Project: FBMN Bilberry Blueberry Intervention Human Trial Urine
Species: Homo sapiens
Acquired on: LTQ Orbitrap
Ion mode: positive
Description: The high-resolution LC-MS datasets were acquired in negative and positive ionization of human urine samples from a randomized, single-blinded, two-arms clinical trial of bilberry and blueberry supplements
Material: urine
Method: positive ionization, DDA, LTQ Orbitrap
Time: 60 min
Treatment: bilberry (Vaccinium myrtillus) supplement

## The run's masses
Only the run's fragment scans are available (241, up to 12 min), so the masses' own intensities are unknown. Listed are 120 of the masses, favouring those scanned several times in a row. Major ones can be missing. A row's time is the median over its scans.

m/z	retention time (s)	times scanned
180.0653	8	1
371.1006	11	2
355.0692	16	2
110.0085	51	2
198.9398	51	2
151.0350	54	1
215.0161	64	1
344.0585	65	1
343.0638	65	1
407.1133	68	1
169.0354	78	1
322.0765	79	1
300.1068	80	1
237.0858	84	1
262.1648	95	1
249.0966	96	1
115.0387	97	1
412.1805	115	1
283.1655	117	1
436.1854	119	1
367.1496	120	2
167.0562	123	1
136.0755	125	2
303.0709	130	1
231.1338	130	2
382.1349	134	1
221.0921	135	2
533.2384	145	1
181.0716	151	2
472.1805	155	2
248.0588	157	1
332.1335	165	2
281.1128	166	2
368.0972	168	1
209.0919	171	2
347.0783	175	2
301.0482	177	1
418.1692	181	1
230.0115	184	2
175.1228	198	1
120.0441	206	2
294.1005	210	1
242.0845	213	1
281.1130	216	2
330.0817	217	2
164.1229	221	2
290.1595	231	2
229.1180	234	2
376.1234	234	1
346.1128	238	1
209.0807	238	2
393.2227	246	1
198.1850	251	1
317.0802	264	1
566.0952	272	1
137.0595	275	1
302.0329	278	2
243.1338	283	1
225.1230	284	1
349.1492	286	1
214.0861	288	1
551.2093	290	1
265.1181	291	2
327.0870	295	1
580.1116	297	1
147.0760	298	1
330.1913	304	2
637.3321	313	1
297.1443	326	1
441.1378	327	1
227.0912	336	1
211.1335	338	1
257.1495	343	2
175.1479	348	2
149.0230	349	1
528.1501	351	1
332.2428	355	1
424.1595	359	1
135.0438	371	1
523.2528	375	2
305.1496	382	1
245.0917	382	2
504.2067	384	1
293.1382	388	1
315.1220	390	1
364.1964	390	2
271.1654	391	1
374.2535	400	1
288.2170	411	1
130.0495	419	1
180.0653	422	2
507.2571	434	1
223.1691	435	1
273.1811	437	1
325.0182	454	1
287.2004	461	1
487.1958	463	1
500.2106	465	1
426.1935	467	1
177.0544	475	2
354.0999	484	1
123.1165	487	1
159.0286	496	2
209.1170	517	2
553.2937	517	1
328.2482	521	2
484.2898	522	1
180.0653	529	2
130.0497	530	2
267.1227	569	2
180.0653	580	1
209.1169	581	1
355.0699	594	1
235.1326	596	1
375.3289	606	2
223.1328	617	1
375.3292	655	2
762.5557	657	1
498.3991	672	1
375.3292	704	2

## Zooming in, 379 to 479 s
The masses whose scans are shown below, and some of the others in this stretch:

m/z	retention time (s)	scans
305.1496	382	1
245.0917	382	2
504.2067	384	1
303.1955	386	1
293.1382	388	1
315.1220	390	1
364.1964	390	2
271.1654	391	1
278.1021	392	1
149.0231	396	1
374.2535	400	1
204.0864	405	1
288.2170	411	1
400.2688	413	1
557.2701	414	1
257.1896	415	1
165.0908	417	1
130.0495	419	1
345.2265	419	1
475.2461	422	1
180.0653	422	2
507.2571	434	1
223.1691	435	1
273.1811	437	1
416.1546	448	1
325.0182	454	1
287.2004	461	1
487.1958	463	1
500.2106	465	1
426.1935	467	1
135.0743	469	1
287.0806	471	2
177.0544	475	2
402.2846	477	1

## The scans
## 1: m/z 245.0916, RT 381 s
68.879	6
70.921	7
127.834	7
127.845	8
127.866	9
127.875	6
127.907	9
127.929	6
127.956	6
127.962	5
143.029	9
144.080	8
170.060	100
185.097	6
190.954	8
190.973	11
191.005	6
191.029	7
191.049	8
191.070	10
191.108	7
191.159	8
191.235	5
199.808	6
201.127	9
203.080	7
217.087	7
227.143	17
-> Likely formula C13H12N2O3 ([M+H]+, ion C13H13N2O3+).
Peak formulas, by exact mass:
  191.070 C11H11O3+
  170.060 C11H8NO+
  144.080 C10H10N+
Candidates for C13H12N2O3 [M+H]+, with the chance of each:
  Indolyl-3-acryloylglycine, O=C(O)CNC(=O)C=Cc1c[nH]c2ccccc12: 0.29
  O=Cn1c2c(c3ccccc31)CC(C(=O)O)NC2: 0.04
  something else: 0.67

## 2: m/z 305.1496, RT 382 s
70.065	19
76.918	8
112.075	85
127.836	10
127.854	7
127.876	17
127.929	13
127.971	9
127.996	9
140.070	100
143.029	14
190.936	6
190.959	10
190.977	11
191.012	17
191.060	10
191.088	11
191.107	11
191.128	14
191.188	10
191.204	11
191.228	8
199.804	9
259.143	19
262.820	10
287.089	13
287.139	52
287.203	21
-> Likely formula C16H20N2O4 ([M+H]+, ion C16H21N2O4+).
Peak formulas, by exact mass:
  259.143 C15H19N2O2+
  191.107 C12H15O2+
  191.060 C13H7N2+
  140.070 C7H10NO2+
  112.075 C6H10NO+
  70.065 C4H8N+

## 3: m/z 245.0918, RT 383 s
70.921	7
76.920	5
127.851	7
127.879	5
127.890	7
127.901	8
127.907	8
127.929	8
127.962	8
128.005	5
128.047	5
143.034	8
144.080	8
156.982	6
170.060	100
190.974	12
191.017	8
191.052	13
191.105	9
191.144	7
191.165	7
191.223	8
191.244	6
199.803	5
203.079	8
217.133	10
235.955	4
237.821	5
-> Likely formula C13H12N2O3 ([M+H]+, ion C13H13N2O3+).
Peak formulas, by exact mass:
  170.060 C11H8NO+
  144.080 C10H10N+
Candidates for C13H12N2O3 [M+H]+, with the chance of each:
  Indolyl-3-acryloylglycine, O=C(O)CNC(=O)C=Cc1c[nH]c2ccccc12: 0.20
  O=Cn1c2c(c3ccccc31)CC(C(=O)O)NC2: 0.04
  something else: 0.76

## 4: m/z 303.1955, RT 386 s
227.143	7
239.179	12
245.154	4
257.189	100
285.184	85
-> Likely formula C19H26O3 ([M+H]+, ion C19H27O3+).
Peak formulas, by exact mass:
  285.184 C19H25O2+
  257.189 C18H25O+
  245.154 C16H21O2+
  239.179 C18H23+
  227.143 C16H19O+

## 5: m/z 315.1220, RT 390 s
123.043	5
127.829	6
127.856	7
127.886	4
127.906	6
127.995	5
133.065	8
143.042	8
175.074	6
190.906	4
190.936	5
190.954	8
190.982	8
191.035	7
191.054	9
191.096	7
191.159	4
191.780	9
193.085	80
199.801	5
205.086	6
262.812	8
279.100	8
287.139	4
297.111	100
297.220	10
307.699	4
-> Ion formula C18H19O5+; adduct and structure open.
Peak formulas, by exact mass:
  297.111 C18H17O4+
  279.100 C18H15O3+
  205.086 C12H13O3+
  193.085 C11H13O3+
  175.074 C11H11O2+
  133.065 C9H9O+
  123.043 C7H7O2+

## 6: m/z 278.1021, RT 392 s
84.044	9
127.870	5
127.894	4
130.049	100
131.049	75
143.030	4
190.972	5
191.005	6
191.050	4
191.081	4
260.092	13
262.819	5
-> Formula candidates: C14H16NO5+, score 0.94. The first would be C14H15NO5 as [M+H]+. If C14H16NO5+: fragments: 260.092 C14H14NO4+, 131.049 C9H7O+, 130.049 C5H8NO3+, 84.044 C4H6NO+. Precursor loses H2O to 260.092.

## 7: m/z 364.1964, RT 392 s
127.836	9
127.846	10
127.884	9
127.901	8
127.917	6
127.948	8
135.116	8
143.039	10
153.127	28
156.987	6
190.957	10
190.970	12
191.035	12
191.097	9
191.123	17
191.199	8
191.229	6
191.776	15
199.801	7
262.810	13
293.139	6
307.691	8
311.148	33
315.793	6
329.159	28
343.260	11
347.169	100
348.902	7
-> Ion formula probably C16H30NO8+.
Peak formulas, by exact mass:
  347.169 C16H27O8+
  329.159 C16H25O7+
  311.148 C16H23O6+
  293.139 C16H21O5+
  153.127 C10H17O+
  135.116 C10H15+

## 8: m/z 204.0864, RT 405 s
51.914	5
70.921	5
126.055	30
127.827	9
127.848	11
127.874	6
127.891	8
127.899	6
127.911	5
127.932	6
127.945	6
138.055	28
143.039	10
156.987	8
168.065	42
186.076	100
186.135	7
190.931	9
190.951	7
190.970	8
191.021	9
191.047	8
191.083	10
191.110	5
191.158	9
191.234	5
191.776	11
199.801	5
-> Ion formula C8H14NO5+; adduct and structure open.
Peak formulas, by exact mass:
  186.076 C8H12NO4+
  168.065 C8H10NO3+
  138.055 C7H8NO2+
  126.055 C6H8NO2+

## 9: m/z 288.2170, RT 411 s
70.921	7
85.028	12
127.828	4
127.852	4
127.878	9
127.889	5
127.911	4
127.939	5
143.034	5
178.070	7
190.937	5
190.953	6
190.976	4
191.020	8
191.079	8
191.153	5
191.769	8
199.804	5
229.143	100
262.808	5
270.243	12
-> Ion formula C15H30NO4+; adduct and structure open.
Peak formulas, by exact mass:
  229.143 C12H21O4+
  85.028 C4H5O2+

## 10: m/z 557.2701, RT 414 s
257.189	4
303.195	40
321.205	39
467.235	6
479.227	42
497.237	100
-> Formula candidates: C26H41N2O11+, score 0.34.

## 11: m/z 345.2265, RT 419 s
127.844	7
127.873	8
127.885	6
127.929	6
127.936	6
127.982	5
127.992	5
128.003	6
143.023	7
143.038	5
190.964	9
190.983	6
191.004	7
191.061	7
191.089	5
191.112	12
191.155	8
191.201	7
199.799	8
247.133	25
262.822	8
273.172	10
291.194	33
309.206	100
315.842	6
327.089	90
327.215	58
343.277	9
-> Likely formula C18H32O6 ([M+H]+, ion C18H33O6+).
Peak formulas, by exact mass:
  327.215 C18H31O5+
  309.206 C18H29O4+
  291.194 C18H27O3+
  247.133 C15H19O3+
Candidates for C18H32O6 [M+H]+, with the chance of each:
  delta14-9-PhytoF, CCC(O)C=CC(O)C1CC(O)C(CCCCCCCC(=O)O)O1: 0.13
  delta10-13-PhytoF, CCC1OC(C(O)C=CC(O)CCCCCCCC(=O)O)CC1O: 0.08
  something else: 0.79

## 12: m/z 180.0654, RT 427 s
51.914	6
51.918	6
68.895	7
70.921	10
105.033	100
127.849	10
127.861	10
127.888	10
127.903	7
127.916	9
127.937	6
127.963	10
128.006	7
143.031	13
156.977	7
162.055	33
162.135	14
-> Likely formula C9H9NO3 ([M+H]+, ion C9H10NO3+). This scan alone may not settle the call.
Peak formulas, by exact mass:
  162.055 C9H8NO2+
  105.033 C7H5O+
Candidates for C9H9NO3 [M+H]+, with the chance of each:
  Hippuric acid, O=C(O)CNC(=O)c1ccccc1: 0.29
  something else: 0.71

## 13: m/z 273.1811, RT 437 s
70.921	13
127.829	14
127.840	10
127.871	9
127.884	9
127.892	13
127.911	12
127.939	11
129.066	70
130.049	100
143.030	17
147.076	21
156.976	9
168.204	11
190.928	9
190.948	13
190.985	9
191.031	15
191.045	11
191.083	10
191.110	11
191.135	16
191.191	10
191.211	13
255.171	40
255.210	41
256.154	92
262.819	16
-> Likely formula C13H24N2O4 ([M+H]+, ion C13H25N2O4+). Class: Carboxylic acids and derivatives.
Peak formulas, by exact mass:
  256.154 C13H22NO4+
  147.076 C5H11N2O3+
  130.049 C5H8NO3+
  129.066 C5H9N2O2+
Candidates for C13H24N2O4 [M+H]+, with the chance of each:
  N-octanoylglutamine, CCCCCCCC(=O)NC(CCC(N)=O)C(=O)O: 0.13
  something else: 0.87

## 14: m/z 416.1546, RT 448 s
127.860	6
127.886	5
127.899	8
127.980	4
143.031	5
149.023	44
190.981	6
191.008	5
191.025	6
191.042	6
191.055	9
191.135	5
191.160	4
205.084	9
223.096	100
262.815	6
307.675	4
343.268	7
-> Likely formula C18H22O10 ([M+NH4]+, ion C18H26NO10+).
Peak formulas, by exact mass:
  223.096 C12H15O4+
  191.055 C7H11O6+
  190.981 C5H3O8+
  149.023 C8H5O3+
Candidates for C18H22O10 [M+NH4]+, with the chance of each:
  COc1ccc(CC2CCC(=O)O2)cc1OC1OC(C(=O)O)C(O)C(O)C1O: 0.13
  COc1cc(CC2CCC(=O)O2)ccc1OC1OC(C(=O)O)C(O)C(O)C1O: 0.08
  something else: 0.79

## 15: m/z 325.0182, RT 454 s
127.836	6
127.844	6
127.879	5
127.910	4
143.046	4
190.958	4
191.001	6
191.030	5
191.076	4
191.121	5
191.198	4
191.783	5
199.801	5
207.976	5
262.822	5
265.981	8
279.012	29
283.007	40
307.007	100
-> Ion formula probably C13H14BrN2O3+.
Peak formulas, by exact mass:
  307.007 C13H12BrN2O2+
  283.007 C11H12BrN2O2+
  279.012 C12H12BrN2O+
  265.981 C11H9BrNO2+
  207.976 C9H7BrN+
  143.046 C5H7N2O3+

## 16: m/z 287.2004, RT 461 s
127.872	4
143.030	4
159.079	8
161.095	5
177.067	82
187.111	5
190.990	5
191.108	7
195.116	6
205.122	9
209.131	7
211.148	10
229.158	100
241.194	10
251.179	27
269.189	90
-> Likely formula C19H26O2 ([M+H]+, ion C19H27O2+).
Peak formulas, by exact mass:
  269.189 C19H25O+
  251.179 C19H23+
  241.194 C18H25+
  229.158 C16H21O+
  211.148 C16H19+
  209.131 C16H17+
  205.122 C13H17O2+
  187.111 C13H15O+
  161.095 C11H13O+
  159.079 C11H11O+

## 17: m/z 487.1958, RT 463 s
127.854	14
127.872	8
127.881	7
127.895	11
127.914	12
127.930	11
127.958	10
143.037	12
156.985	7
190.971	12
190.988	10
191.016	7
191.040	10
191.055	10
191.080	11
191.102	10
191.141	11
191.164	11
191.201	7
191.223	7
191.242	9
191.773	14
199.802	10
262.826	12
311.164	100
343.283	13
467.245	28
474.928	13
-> Ion formula probably C26H31O9+. Much of the strong signal is not assigned to this ion.

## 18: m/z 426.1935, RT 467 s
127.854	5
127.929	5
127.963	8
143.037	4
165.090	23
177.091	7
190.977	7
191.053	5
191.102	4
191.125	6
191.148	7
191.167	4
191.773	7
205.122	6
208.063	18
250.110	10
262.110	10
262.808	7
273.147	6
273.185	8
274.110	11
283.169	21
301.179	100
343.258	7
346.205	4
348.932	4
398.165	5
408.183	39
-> Ion formula probably C21H32NO6S+.
Peak formulas, by exact mass:
  408.183 C21H30NO5S+
  301.179 C19H25O3+
  283.169 C19H23O2+
  274.110 C12H20NO4S+
  273.185 C18H25O2+
  273.147 C17H21O3+
  262.110 C11H20NO4S+
  250.110 C10H20NO4S+
  208.063 C7H14NO4S+
  205.122 C13H17O2+
  191.053 C11H11OS+
  177.091 C11H13O2+
  165.090 C10H13O2+

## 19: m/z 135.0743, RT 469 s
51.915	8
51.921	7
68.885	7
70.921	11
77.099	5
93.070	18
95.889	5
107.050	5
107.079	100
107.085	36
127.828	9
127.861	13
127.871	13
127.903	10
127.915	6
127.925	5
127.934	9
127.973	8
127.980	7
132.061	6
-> Precursor loses CO to 107.079.

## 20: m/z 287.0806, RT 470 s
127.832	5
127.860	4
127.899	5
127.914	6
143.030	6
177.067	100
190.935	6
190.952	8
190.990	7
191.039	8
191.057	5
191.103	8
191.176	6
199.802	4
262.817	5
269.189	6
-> Likely formula C9H20O6P2 ([M+H]+, ion C9H21O6P2+).
Peak formulas, by exact mass:
  177.067 C7H14O3P+
Candidates for C9H20O6P2 [M+H]+, with the chance of each:
  CCC1(COP(C)(=O)OC)COP(C)(=O)OC1: 0.49
  something else: 0.51

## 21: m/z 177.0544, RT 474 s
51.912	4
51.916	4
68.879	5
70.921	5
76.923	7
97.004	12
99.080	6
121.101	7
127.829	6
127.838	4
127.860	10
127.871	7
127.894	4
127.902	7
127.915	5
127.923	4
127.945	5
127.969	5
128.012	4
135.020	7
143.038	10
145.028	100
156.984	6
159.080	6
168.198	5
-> Likely formula C10H8O3 ([M+H]+, ion C10H9O3+).
Peak formulas, by exact mass:
  145.028 C9H5O2+

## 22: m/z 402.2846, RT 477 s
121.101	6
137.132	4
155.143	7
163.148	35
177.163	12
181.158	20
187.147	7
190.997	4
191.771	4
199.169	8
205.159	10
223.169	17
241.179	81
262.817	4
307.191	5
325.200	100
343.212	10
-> Ion formula C21H40NO6+; adduct and structure open.
Peak formulas, by exact mass:
  343.212 C18H31O6+
  325.200 C18H29O5+
  307.191 C18H27O4+
  241.179 C14H25O3+
  223.169 C14H23O2+
  205.159 C14H21O+
  199.169 C12H23O2+
  187.147 C14H19+
  181.158 C12H21O+
  177.163 C13H21+
  163.148 C12H19+
  155.143 C10H19O+
  137.132 C10H17+
  121.101 C9H13+

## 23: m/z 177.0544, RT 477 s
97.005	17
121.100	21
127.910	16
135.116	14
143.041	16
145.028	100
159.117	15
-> Likely formula C10H8O3 ([M+H]+, ion C10H9O3+).
Peak formulas, by exact mass:
  145.028 C9H5O2+

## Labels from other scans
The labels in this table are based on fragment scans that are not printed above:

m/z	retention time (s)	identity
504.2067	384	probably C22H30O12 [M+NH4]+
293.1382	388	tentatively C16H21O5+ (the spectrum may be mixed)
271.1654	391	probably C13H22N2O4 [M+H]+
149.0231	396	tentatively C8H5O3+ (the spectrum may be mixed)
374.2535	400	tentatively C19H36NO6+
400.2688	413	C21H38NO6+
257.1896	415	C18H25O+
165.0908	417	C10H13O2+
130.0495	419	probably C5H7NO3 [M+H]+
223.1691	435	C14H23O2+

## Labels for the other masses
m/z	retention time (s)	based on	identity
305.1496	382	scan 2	probably C16H20N2O4 [M+H]+
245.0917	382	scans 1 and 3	probably C13H12N2O3 [M+H]+
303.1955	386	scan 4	probably C19H26O3 [M+H]+
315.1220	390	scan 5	C18H19O5+
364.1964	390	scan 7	tentatively C16H30NO8+
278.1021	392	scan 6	unassigned
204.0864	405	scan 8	C8H14NO5+
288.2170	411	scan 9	C15H30NO4+
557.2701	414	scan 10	unassigned
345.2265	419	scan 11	probably C18H32O6 [M+H]+
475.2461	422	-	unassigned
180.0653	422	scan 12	probably C9H9NO3 [M+H]+
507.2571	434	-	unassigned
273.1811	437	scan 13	probably C13H24N2O4 [M+H]+
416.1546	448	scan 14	probably C18H22O10 [M+NH4]+
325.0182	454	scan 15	tentatively C13H14BrN2O3+
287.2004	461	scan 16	probably C19H26O2 [M+H]+
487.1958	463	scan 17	tentatively C26H31O9+ (the spectrum may be mixed)
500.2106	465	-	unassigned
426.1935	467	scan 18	tentatively C21H32NO6S+
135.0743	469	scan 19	unassigned
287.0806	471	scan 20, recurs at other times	probably C9H20O6P2 [M+H]+ (perhaps background, or a peak's tail)
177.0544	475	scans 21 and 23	probably C10H8O3 [M+H]+
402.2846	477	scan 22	C21H40NO6+